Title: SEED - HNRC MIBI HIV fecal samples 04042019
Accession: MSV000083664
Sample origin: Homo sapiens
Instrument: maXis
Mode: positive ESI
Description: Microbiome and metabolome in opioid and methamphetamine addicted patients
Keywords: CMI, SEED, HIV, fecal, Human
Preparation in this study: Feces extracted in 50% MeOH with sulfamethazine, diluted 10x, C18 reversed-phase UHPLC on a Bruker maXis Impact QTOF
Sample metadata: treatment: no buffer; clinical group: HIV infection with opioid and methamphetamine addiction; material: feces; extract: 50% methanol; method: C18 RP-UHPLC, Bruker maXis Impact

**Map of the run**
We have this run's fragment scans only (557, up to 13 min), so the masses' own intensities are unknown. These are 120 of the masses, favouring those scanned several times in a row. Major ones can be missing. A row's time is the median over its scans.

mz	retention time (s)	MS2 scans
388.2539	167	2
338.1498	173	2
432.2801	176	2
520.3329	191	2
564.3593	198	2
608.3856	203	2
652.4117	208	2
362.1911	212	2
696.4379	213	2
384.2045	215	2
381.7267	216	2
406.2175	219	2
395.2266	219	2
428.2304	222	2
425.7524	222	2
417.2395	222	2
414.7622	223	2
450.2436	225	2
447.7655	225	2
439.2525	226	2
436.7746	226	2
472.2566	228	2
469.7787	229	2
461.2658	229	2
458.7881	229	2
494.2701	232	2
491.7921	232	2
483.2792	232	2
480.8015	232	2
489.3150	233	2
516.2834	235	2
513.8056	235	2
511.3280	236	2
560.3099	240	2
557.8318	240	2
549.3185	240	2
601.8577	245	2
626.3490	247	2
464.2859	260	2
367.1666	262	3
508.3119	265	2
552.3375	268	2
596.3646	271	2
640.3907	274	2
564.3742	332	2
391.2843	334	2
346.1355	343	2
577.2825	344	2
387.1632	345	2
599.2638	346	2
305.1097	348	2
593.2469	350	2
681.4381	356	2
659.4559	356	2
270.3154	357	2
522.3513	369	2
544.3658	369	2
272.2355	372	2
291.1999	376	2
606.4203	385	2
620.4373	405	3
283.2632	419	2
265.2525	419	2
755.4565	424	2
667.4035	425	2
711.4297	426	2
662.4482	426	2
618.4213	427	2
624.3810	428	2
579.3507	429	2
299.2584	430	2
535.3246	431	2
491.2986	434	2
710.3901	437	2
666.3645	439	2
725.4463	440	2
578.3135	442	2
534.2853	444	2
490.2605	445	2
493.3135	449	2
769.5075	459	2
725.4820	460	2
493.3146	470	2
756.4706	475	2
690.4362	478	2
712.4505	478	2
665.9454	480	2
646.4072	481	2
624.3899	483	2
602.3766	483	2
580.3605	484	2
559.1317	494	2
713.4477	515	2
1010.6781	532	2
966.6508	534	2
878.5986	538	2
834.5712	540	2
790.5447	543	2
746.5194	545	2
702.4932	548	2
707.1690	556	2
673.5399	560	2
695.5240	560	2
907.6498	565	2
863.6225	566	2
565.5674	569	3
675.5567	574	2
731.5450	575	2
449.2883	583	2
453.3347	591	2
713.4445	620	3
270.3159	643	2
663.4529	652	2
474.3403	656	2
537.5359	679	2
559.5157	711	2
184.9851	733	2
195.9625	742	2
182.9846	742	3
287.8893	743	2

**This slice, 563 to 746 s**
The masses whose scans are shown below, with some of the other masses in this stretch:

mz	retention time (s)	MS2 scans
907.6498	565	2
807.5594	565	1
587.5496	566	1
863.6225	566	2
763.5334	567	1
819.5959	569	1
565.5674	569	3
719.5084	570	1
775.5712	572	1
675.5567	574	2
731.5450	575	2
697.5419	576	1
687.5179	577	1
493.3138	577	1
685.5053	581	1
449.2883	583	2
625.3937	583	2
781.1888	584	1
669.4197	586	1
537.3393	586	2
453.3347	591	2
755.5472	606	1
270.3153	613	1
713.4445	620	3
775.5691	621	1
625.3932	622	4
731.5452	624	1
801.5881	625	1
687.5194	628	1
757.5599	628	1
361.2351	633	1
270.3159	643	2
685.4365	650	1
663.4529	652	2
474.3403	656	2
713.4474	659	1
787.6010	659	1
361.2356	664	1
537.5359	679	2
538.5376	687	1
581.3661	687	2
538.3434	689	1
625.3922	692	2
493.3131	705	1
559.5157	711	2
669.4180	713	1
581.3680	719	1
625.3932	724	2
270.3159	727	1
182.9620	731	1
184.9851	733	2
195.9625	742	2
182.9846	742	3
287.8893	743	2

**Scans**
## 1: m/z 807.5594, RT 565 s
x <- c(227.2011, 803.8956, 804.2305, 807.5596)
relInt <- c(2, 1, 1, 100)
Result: Tentatively CCCCCCCCCCCC(=O)OCCOCCOCCOCCOCCOCCOCCOCCOCCOc1ccc(CCCCCCCC)cc1 or a related isomer (C44H80O11, [M+Na]+). This ion alone may not settle the call.
Fragment ions: 227.2011 = C14H27O2+; 807.5596 = C44H80NaO11+ (precursor)

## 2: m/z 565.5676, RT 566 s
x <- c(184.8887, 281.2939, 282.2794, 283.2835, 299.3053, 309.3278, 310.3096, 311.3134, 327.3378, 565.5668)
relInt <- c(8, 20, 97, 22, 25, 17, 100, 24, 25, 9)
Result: [M+H]+ of C36H72N2O2; probably N-[2-(hexadecanoylamino)ethyl]octadecanamide, CCCCCCCCCCCCCCCCCC(=O)NCCNC(=O)CCCCCCCCCCCCCCC or a near isomer. Class: Fatty Acyls.
Fragment ions: 281.2939 = C18H37N2+; 282.2794 = C18H36NO+; 299.3053 = C18H39N2O+; 309.3278 = C20H41N2+; 310.3096 = C20H40NO+; 327.3378 = C20H43N2O+; 565.5668 = C36H73N2O2+ (precursor)

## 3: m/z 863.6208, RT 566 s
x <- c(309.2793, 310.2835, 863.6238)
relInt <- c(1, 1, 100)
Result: Tentative composition C46H88NO13+. What was isolated is the M+1 isotope of that ion.

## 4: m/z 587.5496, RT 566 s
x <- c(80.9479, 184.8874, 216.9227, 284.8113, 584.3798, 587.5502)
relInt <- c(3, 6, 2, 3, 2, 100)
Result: Appears at about the same time as scan 2, and the two masses fit one molecule, C36H72N2O2, as [M+H]+ there and [M+Na]+ here. So this ion is probably C36H72N2NaO2+.

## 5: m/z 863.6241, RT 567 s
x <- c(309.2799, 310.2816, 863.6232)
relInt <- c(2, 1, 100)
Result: Tentative composition C46H88NO13+. What was isolated is the M+1 isotope of that ion.

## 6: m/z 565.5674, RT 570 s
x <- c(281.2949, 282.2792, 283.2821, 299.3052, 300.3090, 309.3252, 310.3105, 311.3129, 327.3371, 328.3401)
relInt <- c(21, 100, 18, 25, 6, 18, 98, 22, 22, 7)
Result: [M+H]+ of C36H72N2O2; probably N-[2-(hexadecanoylamino)ethyl]octadecanamide, CCCCCCCCCCCCCCCCCC(=O)NCCNC(=O)CCCCCCCCCCCCCCC or a near isomer. Class: Fatty Acyls.
Fragment ions: 281.2949 = C18H37N2+; 282.2792 = C18H36NO+; 299.3052 = C18H39N2O+; 309.3252 = C20H41N2+; 310.3105 = C20H40NO+; 327.3371 = C20H43N2O+

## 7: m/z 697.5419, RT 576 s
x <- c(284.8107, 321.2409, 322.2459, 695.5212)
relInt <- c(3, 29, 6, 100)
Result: Tentative composition C42H74NaO6+.

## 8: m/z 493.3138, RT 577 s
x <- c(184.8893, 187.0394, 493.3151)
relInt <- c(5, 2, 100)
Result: Composition C26H46NaO7+; not identified further. This ion alone may not settle the call.

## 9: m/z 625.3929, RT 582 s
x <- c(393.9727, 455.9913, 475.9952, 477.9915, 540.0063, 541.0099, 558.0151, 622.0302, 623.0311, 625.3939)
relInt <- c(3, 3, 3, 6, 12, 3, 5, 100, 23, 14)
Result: Composition C32H58NaO10+; not identified further. This ion alone may not settle the call. Much of the strong signal is not assigned to this ion.

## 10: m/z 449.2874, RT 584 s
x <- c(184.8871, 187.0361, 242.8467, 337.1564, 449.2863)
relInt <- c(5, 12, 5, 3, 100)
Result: Composition C24H42NaO6+; not identified further. This ion alone may not settle the call.

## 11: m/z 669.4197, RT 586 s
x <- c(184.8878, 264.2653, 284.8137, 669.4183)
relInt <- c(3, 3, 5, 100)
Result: Tentative composition C34H62NaO11+. This ion alone may not settle the call.

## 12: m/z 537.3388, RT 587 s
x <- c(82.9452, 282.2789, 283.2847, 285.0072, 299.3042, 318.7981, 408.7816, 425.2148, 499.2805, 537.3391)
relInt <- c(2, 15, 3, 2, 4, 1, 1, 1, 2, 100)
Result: Tentative composition C28H50NaO8+. This ion alone may not settle the call.

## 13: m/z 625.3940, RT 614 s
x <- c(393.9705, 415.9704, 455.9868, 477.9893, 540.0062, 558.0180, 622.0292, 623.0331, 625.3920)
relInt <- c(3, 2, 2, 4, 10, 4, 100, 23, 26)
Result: Tentative composition C34H57O10+. This spectrum alone may not be enough to confirm it. Much of the strong signal is not assigned to this ion.

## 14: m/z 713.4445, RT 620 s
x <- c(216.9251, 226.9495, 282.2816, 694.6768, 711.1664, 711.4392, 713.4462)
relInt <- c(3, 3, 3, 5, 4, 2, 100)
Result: Tentative composition C36H66NaO12+. This ion alone may not settle the call.

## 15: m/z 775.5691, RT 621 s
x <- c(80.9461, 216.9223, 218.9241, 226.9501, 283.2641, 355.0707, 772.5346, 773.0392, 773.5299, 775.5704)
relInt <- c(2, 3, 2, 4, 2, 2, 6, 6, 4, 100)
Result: Tentative composition C44H80NaO9+. This ion alone may not settle the call.

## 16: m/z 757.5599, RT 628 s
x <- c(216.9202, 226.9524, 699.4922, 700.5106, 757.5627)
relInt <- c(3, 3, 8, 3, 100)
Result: Tentative composition C44H78NaO8+. This ion alone may not settle the call.

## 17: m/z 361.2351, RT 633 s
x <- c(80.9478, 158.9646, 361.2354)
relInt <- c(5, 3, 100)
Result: Tentative composition C20H34NaO4+. This scan alone may not settle the call.

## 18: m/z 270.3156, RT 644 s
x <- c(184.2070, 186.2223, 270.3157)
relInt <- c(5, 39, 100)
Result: Composition C18H40N+; not identified further. Class: Organonitrogen compounds.
Fragment ions: 186.2223 = C12H28N+ (C6H12 lost); 270.3157 = C18H40N+ (precursor)
Candidates, with the chance of each: dihexyl-methyl-pentylazanium, CCCCCC[N+](C)(CCCCC)CCCCCC as [M]+: 0.09; N,N-dihexylhexan-1-amine, CCCCCCN(CCCCCC)CCCCCC as [M+H]+: 0.05; other: 0.86

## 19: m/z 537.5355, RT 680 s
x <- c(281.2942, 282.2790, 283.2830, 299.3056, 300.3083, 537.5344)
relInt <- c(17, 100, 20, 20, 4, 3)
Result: Tentatively N-[2-(hexadecanoylamino)ethyl]hexadecanamide, CCCCCCCCCCCCCCCC(=O)NCCNC(=O)CCCCCCCCCCCCCCC or a related isomer (C34H68N2O2, [M+H]+).
Fragment ions: 281.2942 = C18H37N2+; 282.2790 = C18H36NO+; 299.3056 = C18H39N2O+; 537.5344 = C34H69N2O2+ (precursor)

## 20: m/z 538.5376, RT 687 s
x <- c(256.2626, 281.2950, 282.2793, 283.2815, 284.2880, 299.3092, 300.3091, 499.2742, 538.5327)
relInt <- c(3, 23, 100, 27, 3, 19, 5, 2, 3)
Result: Likely formula C34H68N2O2 ([M+H]+, ion C34H69N2O2+). What was isolated is the M+1 isotope of that ion.

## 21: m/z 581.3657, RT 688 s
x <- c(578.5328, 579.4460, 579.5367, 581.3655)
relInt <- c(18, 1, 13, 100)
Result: Composition C30H54NaO9+; not identified further. This ion alone may not settle the call.

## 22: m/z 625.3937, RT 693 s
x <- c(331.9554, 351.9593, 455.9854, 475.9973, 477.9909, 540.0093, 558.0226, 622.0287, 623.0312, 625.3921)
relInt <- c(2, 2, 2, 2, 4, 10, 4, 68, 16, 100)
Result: Composition C32H58NaO10+; not identified further. This ion alone may not settle the call.

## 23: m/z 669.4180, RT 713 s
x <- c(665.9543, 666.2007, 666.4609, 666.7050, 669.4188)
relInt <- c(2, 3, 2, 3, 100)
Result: Composition C34H62NaO11+; not identified further. This ion alone may not settle the call.

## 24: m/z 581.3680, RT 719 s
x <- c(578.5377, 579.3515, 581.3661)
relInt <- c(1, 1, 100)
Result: Composition C30H54NaO9+; not identified further. This ion alone may not settle the call.

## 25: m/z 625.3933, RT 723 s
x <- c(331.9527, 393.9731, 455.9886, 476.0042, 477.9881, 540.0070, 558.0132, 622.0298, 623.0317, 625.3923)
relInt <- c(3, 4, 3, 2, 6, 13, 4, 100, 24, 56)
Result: Composition C32H58NaO10+; not identified further. This ion alone may not settle the call. Much of the strong signal is not assigned to this ion.

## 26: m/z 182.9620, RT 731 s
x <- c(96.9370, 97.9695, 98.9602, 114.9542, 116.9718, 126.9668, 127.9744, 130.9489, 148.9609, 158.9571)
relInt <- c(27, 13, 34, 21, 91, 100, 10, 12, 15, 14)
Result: Likely inorganic or metal-containing ion.

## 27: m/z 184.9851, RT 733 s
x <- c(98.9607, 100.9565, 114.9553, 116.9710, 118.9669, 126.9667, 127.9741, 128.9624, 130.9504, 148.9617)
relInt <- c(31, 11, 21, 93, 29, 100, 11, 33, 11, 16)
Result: Likely inorganic or metal-containing ion.

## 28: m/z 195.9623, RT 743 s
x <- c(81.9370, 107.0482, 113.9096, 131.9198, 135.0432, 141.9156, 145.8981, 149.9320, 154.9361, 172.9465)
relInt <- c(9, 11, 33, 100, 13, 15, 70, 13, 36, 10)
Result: Likely inorganic or metal-containing ion.

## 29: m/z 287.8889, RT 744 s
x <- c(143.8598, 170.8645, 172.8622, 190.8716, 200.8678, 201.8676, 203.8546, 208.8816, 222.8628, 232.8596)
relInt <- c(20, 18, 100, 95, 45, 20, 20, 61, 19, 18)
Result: Likely inorganic or metal-containing ion.

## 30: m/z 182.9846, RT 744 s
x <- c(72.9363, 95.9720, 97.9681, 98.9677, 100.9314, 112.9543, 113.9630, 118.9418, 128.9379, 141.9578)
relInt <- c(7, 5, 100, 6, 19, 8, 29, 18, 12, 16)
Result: Likely inorganic or metal-containing ion.

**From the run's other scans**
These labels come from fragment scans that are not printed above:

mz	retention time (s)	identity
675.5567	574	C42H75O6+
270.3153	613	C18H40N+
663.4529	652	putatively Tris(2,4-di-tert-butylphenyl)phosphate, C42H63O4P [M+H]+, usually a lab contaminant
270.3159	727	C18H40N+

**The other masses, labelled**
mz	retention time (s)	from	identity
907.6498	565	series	probably a PEG-type polymer or detergent, in a series 44.026 Da apart in neutral mass
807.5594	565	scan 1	tentatively CCCCCCCCCCCC(=O)OCCOCCOCCOCCOCCOCCOCCOCCOCCOc1ccc(CCCCCCCC)cc1 or an isomer, C44H80O11 [M+Na]+, usually a lab contaminant
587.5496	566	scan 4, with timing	probably [M+Na]+ of the molecule that gives 565.5674 (likely N-[2-(hexadecanoylamino)ethyl]octadecanamide or an isomer), usually a lab contaminant
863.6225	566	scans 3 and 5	perhaps an isotope peak of C46H88NO13+, in a PEG-type series, so probably a contaminant
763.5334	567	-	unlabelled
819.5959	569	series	probably a PEG-type polymer or detergent, in a series 44.026 Da apart in neutral mass
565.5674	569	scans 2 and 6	likely N-[2-(hexadecanoylamino)ethyl]octadecanamide or an isomer, C36H72N2O2 [M+H]+, usually a lab contaminant
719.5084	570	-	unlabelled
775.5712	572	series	probably a PEG-type polymer or detergent, in a series 44.026 Da apart in neutral mass
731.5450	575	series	probably a PEG-type polymer or detergent, in a series 44.026 Da apart in neutral mass
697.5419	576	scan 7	tentatively C42H74NaO6+
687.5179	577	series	probably a PEG-type polymer or detergent, in a series 44.026 Da apart in neutral mass
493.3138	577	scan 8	probably C26H46NaO7+
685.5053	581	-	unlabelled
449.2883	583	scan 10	probably C24H42NaO6+
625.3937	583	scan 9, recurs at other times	probably C32H58NaO10+ (the spectrum may be mixed) (perhaps background, or a peak's tail)
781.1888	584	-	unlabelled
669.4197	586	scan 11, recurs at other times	tentatively C34H62NaO11+ (perhaps background, or a peak's tail)
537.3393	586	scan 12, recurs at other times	tentatively C28H50NaO8+ (perhaps background, or a peak's tail)
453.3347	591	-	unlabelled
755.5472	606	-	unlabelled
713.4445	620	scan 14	tentatively C36H66NaO12+
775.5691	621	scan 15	tentatively C44H80NaO9+
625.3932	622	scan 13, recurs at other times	tentatively C34H57O10+ (the spectrum may be mixed) (perhaps background, or a peak's tail)
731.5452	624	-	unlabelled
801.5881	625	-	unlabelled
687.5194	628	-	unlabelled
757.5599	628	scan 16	tentatively C44H78NaO8+
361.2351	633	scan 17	tentatively C20H34NaO4+
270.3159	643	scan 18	C18H40N+
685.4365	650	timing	probably [M+Na]+ of the molecule that gives 663.4529 (putatively Tris(2,4-di-tert-butylphenyl)phosphate), usually a lab contaminant
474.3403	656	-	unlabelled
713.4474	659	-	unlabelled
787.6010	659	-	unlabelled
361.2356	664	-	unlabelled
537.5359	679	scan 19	tentatively N-[2-(hexadecanoylamino)ethyl]hexadecanamide or an isomer, C34H68N2O2 [M+H]+, usually a lab contaminant
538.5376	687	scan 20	perhaps an isotope peak of C34H69N2O2+
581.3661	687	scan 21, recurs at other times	probably C30H54NaO9+ (perhaps background, or a peak's tail)
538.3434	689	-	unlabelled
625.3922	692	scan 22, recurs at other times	probably C32H58NaO10+ (perhaps background, or a peak's tail)
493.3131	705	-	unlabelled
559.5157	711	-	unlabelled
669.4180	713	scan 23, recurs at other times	probably C34H62NaO11+ (perhaps background, or a peak's tail)
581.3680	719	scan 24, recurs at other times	probably C30H54NaO9+ (perhaps background, or a peak's tail)
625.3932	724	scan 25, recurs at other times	probably C32H58NaO10+ (the spectrum may be mixed) (perhaps background, or a peak's tail)
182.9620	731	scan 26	probably an inorganic or metal-containing ion
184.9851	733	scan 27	probably an inorganic or metal-containing ion
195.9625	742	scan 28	probably an inorganic or metal-containing ion
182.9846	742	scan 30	probably an inorganic or metal-containing ion
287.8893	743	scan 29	probably an inorganic or metal-containing ion

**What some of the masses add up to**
- At 569 s, 2 masses probably come from one molecule, likely N-[2-(hexadecanoylamino)ethyl]octadecanamide or an isomer (C36H72N2O2), usually a lab contaminant: 565.5674 [M+H]+ and 587.5496 [M+Na]+.
- At 652 s, 2 masses probably come from one molecule, putatively Tris(2,4-di-tert-butylphenyl)phosphate (C42H63O4P), usually a lab contaminant: 663.4529 [M+H]+ and 685.4365 [M+Na]+.